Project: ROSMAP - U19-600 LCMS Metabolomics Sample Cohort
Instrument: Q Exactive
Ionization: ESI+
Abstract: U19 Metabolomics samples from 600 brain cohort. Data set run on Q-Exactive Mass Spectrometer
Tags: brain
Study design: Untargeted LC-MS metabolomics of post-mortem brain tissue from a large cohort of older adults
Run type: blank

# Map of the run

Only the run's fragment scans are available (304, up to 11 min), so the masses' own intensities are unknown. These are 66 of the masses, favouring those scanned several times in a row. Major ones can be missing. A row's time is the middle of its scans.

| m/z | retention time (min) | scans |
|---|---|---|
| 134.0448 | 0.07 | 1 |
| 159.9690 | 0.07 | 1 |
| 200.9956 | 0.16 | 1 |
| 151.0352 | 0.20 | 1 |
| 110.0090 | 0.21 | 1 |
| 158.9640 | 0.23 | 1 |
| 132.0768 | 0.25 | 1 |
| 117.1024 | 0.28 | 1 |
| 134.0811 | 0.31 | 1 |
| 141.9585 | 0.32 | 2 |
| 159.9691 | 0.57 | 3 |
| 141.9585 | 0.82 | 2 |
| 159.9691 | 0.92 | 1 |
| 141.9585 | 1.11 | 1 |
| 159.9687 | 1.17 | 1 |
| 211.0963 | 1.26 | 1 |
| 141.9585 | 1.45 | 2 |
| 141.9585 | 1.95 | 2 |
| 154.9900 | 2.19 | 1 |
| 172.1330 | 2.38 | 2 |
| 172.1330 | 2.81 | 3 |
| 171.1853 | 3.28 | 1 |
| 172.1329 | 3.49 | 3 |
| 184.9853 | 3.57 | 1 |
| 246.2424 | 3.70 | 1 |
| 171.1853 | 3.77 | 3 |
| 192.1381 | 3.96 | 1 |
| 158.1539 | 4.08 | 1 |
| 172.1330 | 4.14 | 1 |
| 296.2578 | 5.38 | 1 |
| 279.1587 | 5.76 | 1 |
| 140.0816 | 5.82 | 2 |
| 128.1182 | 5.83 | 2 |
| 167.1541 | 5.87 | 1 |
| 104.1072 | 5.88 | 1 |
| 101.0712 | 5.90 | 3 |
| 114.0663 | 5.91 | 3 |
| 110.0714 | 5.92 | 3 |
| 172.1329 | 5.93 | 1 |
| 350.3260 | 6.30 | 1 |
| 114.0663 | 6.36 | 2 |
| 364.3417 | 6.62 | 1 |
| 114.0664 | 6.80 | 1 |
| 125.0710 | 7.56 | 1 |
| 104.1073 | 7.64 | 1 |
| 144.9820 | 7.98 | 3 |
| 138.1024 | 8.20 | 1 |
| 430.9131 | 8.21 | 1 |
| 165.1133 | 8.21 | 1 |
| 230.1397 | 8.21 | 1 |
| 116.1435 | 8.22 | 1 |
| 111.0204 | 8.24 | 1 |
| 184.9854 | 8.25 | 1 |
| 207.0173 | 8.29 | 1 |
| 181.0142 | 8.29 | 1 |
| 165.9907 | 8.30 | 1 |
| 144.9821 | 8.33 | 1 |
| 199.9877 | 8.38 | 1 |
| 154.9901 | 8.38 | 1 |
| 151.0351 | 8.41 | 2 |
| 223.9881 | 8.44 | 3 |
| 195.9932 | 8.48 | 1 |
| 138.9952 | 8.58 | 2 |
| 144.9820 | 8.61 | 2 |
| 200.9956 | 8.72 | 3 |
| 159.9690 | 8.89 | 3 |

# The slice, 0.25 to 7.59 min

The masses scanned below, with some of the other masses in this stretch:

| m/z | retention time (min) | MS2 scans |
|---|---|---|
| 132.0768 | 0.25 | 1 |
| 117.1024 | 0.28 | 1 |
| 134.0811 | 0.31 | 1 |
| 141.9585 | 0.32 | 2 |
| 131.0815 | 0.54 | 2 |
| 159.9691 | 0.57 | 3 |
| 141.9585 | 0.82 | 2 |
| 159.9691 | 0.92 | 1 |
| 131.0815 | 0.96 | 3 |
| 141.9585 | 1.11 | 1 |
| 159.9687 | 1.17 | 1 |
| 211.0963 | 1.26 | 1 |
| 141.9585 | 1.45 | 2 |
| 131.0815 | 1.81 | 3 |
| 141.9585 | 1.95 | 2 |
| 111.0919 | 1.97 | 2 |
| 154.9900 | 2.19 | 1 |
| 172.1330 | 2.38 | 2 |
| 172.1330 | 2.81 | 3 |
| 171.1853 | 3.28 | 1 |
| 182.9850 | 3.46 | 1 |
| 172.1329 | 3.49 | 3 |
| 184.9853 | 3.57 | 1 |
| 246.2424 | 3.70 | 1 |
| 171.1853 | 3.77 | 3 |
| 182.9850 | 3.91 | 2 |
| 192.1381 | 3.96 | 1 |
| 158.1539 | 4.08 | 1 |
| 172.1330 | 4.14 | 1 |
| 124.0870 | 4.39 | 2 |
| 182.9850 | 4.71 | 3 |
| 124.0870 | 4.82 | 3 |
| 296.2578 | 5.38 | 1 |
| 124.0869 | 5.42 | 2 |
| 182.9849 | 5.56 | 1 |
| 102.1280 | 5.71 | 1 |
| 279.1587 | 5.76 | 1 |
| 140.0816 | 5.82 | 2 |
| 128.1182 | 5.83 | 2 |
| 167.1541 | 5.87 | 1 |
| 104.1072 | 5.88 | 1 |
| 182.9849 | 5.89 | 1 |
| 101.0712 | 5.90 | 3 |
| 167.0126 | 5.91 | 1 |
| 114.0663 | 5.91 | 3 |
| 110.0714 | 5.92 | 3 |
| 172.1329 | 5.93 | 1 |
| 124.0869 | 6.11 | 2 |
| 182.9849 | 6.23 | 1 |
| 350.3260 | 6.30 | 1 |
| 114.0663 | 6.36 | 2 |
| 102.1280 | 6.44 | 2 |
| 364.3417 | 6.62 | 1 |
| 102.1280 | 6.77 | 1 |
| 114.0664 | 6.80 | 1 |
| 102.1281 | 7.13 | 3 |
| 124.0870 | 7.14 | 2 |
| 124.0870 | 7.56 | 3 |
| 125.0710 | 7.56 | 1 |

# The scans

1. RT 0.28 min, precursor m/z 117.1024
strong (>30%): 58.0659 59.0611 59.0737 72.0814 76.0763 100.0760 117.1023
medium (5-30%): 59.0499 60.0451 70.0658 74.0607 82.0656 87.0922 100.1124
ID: The ion is C5H13N2O+.
Peaks:
- 58.0659 C3H8N+ loss of C2H5NO
- 59.0499 C3H7O+ loss of C2H6N2
- 59.0611 C2H7N2+ loss of C3H6O
- 60.0451 C2H6NO+ loss of C3H7N
- 70.0658 C4H8N+ loss of CH5NO
- 72.0814 C4H10N+ loss of CH3NO
- 74.0607 C3H8NO+ loss of C2H5N
- 76.0763 C3H10NO+ loss of C2H3N
- 82.0656 C5H8N+ loss of H2O + NH3
- 87.0922 C4H11N2+ loss of CH2O
- 100.0760 C5H10NO+ loss of NH3
- 117.1023 precursor

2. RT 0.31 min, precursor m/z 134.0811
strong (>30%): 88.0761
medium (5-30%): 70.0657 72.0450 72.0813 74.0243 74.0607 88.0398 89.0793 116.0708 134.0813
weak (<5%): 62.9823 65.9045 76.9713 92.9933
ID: The ion is C5H12NO3+. Another ion of the same compound would help confirm this.
Peaks:
- 70.0657 C4H8N+ loss of CH2O2 + H2O
- 72.0450 C3H6NO+ loss of C2H6O2
- 72.0813 C4H10N+ loss of CH2O3
- 74.0243 C2H4NO2+ loss of C3H8O
- 74.0607 C3H8NO+ loss of C2H4O2
- 88.0398 C3H6NO2+ loss of C2H6O
- 88.0761 C4H10NO+ loss of CH2O2
- 116.0708 C5H10NO2+ loss of H2O
- 134.0813 precursor

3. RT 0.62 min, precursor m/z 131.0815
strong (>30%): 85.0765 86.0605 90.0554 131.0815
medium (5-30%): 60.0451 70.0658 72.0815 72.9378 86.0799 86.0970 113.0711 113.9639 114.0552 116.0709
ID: The ion is C5H11N2O2+. Class: Carboxylic acids and derivatives.
Peaks:
- 60.0451 C2H6NO+ loss of C3H5NO
- 70.0658 C4H8N+ loss of CH3NO2
- 72.0815 C4H10N+ loss of CHNO2
- 85.0765 C4H9N2+ loss of CH2O2
- 86.0605 C4H8NO+ loss of CH3NO
- 90.0554 C3H8NO2+ loss of C2H3N
- 113.0711 C5H9N2O+ loss of H2O
- 114.0552 C5H8NO2+ loss of NH3
- 131.0815 precursor

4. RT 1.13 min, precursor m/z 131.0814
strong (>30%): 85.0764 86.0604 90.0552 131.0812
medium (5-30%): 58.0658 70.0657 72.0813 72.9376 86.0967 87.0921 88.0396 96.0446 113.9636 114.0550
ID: The ion is C5H11N2O2+. Class: Carboxylic acids and derivatives.
Peaks:
- 58.0658 C3H8N+ loss of C2H3NO2
- 70.0657 C4H8N+ loss of CH3NO2
- 72.0813 C4H10N+ loss of CHNO2
- 85.0764 C4H9N2+ loss of CH2O2
- 86.0604 C4H8NO+ loss of CH3NO
- 87.0921 C4H11N2+ loss of CO2
- 88.0396 C3H6NO2+ loss of C2H5N
- 90.0552 C3H8NO2+ loss of C2H3N
- 96.0446 C5H6NO+ loss of H2O + NH3
- 114.0550 C5H8NO2+ loss of NH3
- 131.0812 precursor

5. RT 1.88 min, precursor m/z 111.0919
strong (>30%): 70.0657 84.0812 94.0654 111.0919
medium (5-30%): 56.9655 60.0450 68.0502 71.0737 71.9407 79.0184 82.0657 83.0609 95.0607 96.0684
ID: The ion is C6H11N2+.
Peaks:
- 68.0502 C4H6N+ loss of C2H5N
- 70.0657 C4H8N+ loss of C2H3N
- 82.0657 C5H8N+ loss of CH3N
- 83.0609 C4H7N2+ loss of C2H4
- 84.0812 C5H10N+ loss of HCN
- 94.0654 C6H8N+ loss of NH3
- 95.0607 C5H7N2+ loss of CH4
- 111.0919 precursor

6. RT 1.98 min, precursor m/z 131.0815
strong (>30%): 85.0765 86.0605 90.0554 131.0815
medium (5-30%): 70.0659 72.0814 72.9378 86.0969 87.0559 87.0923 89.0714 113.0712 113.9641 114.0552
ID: The ion is C5H11N2O2+.
Peaks:
- 70.0659 C4H8N+ loss of CH3NO2
- 72.0814 C4H10N+ loss of CHNO2
- 85.0765 C4H9N2+ loss of CH2O2
- 86.0605 C4H8NO+ loss of CH3NO
- 87.0559 C3H7N2O+ loss of C2H4O
- 87.0923 C4H11N2+ loss of CO2
- 89.0714 C3H9N2O+ loss of C2H2O
- 90.0554 C3H8NO2+ loss of C2H3N
- 113.0712 C5H9N2O+ loss of H2O
- 114.0552 C5H8NO2+ loss of NH3
- 131.0815 precursor

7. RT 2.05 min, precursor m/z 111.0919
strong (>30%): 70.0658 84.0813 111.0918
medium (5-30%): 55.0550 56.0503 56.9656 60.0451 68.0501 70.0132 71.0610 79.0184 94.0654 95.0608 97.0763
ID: The ion is C6H11N2+.
Peaks:
- 55.0550 C4H7+ loss of C2H4N2
- 56.0503 C3H6N+ loss of C3H5N
- 68.0501 C4H6N+ loss of C2H5N
- 70.0658 C4H8N+ loss of C2H3N
- 71.0610 C3H7N2+ loss of C3H4
- 84.0813 C5H10N+ loss of HCN
- 94.0654 C6H8N+ loss of NH3
- 95.0608 C5H7N2+ loss of CH4
- 97.0763 C5H9N2+ loss of CH2
- 111.0918 precursor

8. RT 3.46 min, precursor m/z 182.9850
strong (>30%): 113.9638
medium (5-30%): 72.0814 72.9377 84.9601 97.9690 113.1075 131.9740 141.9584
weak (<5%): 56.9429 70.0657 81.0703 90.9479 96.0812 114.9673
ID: Likely inorganic or metal-containing ion.

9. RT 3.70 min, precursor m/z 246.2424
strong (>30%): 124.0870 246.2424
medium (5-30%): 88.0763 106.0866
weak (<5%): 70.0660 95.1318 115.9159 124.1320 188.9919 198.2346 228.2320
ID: The ion is C14H32NO2+. A better scan would help confirm this.

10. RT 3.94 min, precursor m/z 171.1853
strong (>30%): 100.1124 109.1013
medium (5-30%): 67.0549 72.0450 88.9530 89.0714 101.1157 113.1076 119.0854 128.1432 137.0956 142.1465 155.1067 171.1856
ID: C10H23N2+; most likely C10H22N2 as [M+H]+. No structure assigned.
Peaks:
- 67.0549 C5H7+
- 100.1124 C6H14N+ loss of C4H9N
- 113.1076 C6H13N2+ loss of C4H10
- 128.1432 C8H18N+ loss of C2H5N
- 171.1856 precursor

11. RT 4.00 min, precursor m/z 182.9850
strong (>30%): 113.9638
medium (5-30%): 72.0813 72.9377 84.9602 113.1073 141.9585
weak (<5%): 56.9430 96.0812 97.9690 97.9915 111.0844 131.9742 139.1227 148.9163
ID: Likely inorganic or metal-containing ion.

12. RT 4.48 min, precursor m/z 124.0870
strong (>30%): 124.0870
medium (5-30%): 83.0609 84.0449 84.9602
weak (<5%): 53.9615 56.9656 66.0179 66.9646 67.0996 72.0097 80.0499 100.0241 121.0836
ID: Tentative composition C6H10N3+.

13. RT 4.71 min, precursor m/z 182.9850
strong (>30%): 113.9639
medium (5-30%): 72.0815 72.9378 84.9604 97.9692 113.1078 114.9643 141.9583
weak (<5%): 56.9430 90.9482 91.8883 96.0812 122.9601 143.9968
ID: Likely inorganic or metal-containing ion.

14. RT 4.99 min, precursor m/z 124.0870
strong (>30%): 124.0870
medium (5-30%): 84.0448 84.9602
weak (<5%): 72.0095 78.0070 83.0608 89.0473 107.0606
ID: Tentative composition C6H10N3+.

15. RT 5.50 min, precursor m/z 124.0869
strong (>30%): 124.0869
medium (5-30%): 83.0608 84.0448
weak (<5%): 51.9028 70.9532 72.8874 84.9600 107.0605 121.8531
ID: Tentative composition C6H10N3+.

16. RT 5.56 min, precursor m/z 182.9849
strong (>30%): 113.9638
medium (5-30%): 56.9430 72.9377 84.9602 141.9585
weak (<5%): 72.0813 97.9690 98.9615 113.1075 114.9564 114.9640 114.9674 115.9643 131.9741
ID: Likely inorganic or metal-containing ion.

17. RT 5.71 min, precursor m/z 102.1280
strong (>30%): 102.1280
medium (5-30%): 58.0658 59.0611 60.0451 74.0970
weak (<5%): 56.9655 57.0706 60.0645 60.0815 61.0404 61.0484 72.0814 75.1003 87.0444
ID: Likely Triethylamine, CCN(CC)CC (C6H15N, [M+H]+). Class: Organonitrogen compounds.
Peaks:
- 57.0706 C4H9+ loss of C2H7N
- 58.0658 C3H8N+ loss of C3H8
- 60.0815 C3H10N+ loss of C3H6
- 72.0814 C4H10N+ loss of C2H6
- 74.0970 C4H12N+ loss of C2H4
- 102.1280 precursor
Possible structures for C6H15N [M+H]+ (probability):
- Triethylamine, CCN(CC)CC 80%
- other 20%

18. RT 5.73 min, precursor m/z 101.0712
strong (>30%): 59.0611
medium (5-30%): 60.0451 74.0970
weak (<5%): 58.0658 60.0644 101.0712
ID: C4H9N2O+; most likely C4H8N2O as [M+H]+. No structure assigned. Class: Carboxylic acids and derivatives.
Peaks:
- 59.0611 C2H7N2+ loss of C2H2O
- 60.0451 C2H6NO+ loss of C2H3N
- 101.0712 precursor
Possible structures for C4H8N2O [M+H]+ (probability):
- N-(1-aminoethylidene)acetamide, CC(=O)N=C(C)N 20%
- N-(methyliminomethyl)acetamide, CN=CNC(C)=O 5%
- other 75%

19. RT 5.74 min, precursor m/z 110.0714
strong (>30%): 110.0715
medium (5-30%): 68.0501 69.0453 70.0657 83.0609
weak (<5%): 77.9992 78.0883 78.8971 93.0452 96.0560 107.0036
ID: The ion is C5H8N3+.
Peaks:
- 68.0501 C4H6N+ loss of CH2N2
- 69.0453 C3H5N2+ loss of C2H3N
- 70.0657 C4H8N+ loss of CN2
- 83.0609 C4H7N2+ loss of HCN
- 93.0452 C5H5N2+ loss of NH3
- 96.0560 C4H6N3+ loss of CH2
- 110.0715 precursor

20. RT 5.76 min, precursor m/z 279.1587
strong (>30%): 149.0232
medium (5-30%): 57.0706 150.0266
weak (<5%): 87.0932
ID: Tentatively Dibutyl phthalate, CCCCOC(=O)c1ccccc1C(=O)OCCCC or a related isomer (C16H22O4, [M+H]+).
Peaks:
- 57.0706 C4H9+
- 149.0232 C8H5O3+

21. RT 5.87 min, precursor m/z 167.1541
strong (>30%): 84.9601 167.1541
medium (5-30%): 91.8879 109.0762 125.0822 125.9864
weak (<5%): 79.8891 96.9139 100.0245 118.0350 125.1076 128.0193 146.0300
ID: Small ions: 109.0762 C6H9N2+.

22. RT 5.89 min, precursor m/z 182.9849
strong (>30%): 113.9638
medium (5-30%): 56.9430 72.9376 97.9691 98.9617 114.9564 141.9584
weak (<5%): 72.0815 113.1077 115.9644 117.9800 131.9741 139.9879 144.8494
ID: Likely inorganic or metal-containing ion.

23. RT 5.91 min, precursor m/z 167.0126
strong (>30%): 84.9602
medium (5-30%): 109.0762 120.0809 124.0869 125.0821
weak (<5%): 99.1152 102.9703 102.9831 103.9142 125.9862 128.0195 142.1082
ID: Probably not a sample metabolite as such: calcium adduct ion, CaC5H7N2O2+.

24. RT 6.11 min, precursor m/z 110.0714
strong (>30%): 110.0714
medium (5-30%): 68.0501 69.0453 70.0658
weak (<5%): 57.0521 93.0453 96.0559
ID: The ion is C5H8N3+.
Peaks:
- 68.0501 C4H6N+ loss of CH2N2
- 69.0453 C3H5N2+ loss of C2H3N
- 70.0658 C4H8N+ loss of CN2
- 93.0453 C5H5N2+ loss of NH3
- 96.0559 C4H6N3+ loss of CH2
- 110.0714 precursor

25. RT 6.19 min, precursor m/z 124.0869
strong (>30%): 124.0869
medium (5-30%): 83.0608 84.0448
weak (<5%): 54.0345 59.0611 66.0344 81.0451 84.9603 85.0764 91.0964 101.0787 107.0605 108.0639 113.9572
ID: The ion is C6H10N3+.

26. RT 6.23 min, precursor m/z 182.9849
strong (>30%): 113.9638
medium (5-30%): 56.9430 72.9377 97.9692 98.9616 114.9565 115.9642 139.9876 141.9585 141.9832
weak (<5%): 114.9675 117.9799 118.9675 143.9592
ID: Likely inorganic or metal-containing ion.

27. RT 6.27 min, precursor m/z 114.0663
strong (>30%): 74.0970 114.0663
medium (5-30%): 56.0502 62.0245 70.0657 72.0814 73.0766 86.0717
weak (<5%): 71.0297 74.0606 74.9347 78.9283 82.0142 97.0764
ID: Tentative composition C4H8N3O+.

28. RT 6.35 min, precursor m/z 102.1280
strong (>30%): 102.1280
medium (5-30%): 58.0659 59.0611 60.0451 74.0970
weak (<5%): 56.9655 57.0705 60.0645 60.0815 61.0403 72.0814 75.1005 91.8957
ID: The ion is C6H16N+.

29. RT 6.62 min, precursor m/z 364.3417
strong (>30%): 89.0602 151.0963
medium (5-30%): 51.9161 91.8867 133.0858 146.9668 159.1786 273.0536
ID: Tentatively 2-[2-(2-tetradecoxyethoxy)ethoxy]ethanol, CCCCCCCCCCCCCCOCCOCCOCCO or a related isomer (C20H42O4, [M+NH4]+).
Peaks:
- 151.0963 C6H15O4+

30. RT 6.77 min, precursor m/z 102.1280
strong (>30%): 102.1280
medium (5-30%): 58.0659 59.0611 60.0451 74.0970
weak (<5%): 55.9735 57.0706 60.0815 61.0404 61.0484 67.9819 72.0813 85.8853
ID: The ion is C6H16N+.

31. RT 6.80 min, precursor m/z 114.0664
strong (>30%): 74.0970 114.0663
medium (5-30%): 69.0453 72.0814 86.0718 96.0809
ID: Tentative composition C4H8N3O+. The call may need more than this one scan.

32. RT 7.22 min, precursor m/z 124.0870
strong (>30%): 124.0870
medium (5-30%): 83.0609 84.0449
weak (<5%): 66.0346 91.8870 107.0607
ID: The ion is C6H10N3+.

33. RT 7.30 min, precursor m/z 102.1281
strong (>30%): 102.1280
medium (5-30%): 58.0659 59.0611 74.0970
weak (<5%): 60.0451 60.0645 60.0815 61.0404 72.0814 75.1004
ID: Likely Triethylamine, CCN(CC)CC (C6H15N, [M+H]+).
Peaks:
- 58.0659 C3H8N+ loss of C3H8
- 60.0815 C3H10N+ loss of C3H6
- 72.0814 C4H10N+ loss of C2H6
- 74.0970 C4H12N+ loss of C2H4
- 102.1280 precursor
Possible structures for C6H15N [M+H]+ (probability):
- Triethylamine, CCN(CC)CC 79%
- other 21%

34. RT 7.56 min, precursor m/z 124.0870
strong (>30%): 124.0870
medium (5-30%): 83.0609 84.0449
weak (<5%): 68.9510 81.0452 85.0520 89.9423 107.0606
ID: The ion is C6H10N3+.

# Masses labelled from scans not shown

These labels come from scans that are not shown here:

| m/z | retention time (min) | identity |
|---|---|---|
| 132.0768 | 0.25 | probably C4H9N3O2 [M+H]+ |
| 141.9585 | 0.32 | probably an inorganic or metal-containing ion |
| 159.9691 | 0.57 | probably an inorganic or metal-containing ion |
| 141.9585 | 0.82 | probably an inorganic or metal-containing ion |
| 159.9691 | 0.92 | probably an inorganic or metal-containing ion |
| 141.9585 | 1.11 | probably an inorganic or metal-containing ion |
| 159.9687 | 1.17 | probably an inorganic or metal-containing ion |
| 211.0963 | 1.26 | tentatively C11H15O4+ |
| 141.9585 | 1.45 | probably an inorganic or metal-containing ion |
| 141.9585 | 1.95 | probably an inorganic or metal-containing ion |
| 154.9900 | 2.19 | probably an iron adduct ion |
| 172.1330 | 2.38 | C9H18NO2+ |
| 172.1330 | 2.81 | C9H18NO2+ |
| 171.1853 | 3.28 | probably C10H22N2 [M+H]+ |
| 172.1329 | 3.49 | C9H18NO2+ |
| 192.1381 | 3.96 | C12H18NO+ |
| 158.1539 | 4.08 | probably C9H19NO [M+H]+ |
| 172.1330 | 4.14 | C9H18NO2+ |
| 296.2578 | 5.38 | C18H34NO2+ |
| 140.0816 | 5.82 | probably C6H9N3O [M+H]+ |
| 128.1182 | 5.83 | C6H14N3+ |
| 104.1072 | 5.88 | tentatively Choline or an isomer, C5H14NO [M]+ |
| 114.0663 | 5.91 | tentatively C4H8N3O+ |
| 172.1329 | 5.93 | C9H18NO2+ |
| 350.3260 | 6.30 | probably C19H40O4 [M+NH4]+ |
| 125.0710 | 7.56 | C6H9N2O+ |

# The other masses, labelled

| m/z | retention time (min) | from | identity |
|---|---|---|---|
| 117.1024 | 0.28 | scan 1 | C5H13N2O+ |
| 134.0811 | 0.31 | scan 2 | probably C5H12NO3+ |
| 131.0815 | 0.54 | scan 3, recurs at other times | C5H11N2O2+ (perhaps background, or a peak's tail) |
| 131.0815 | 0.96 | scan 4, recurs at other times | C5H11N2O2+ (perhaps background, or a peak's tail) |
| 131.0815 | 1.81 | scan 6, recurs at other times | C5H11N2O2+ (perhaps background, or a peak's tail) |
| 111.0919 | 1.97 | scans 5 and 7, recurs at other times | C6H11N2+ (perhaps background, or a peak's tail) |
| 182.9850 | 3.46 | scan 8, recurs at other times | probably an inorganic or metal-containing ion (perhaps background, or a peak's tail) |
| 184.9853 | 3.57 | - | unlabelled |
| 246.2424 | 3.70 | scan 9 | probably C14H32NO2+ |
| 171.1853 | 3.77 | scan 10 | probably C10H22N2 [M+H]+ |
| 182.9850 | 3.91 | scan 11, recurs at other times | probably an inorganic or metal-containing ion (perhaps background, or a peak's tail) |
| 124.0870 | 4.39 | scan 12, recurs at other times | tentatively C6H10N3+ (perhaps background, or a peak's tail) |
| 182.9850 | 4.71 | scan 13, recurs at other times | probably an inorganic or metal-containing ion (perhaps background, or a peak's tail) |
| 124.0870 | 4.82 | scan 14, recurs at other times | tentatively C6H10N3+ (perhaps background, or a peak's tail) |
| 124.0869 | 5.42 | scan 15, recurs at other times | tentatively C6H10N3+ (perhaps background, or a peak's tail) |
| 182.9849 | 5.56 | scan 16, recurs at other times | probably an inorganic or metal-containing ion (perhaps background, or a peak's tail) |
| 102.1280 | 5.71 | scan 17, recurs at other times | likely Triethylamine, C6H15N [M+H]+, usually a lab contaminant (perhaps background, or a peak's tail) |
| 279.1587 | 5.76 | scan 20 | tentatively Dibutyl phthalate or an isomer, C16H22O4 [M+H]+, usually a lab contaminant |
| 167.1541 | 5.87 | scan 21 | unlabelled |
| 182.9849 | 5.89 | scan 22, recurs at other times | probably an inorganic or metal-containing ion (perhaps background, or a peak's tail) |
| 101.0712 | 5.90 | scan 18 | probably C4H8N2O [M+H]+ |
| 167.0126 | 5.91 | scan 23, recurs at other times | probably a calcium adduct ion (perhaps background, or a peak's tail) |
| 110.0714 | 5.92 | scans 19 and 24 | C5H8N3+ |
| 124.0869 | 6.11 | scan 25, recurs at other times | probably C6H10N3+ (perhaps background, or a peak's tail) |
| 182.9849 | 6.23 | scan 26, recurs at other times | probably an inorganic or metal-containing ion (perhaps background, or a peak's tail) |
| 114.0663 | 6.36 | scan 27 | tentatively C4H8N3O+ |
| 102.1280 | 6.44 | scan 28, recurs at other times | probably C6H16N+ (perhaps background, or a peak's tail) |
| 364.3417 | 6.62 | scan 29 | tentatively 2-[2-(2-tetradecoxyethoxy)ethoxy]ethanol or an isomer, C20H42O4 [M+NH4]+, usually a lab contaminant |
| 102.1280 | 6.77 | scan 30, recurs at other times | probably C6H16N+ (perhaps background, or a peak's tail) |
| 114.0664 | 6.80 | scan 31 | tentatively C4H8N3O+ |
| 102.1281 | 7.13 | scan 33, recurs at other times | likely Triethylamine, C6H15N [M+H]+, usually a lab contaminant (perhaps background, or a peak's tail) |
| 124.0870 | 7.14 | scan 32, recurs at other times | probably C6H10N3+ (perhaps background, or a peak's tail) |
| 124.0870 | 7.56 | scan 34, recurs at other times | probably C6H10N3+ (perhaps background, or a peak's tail) |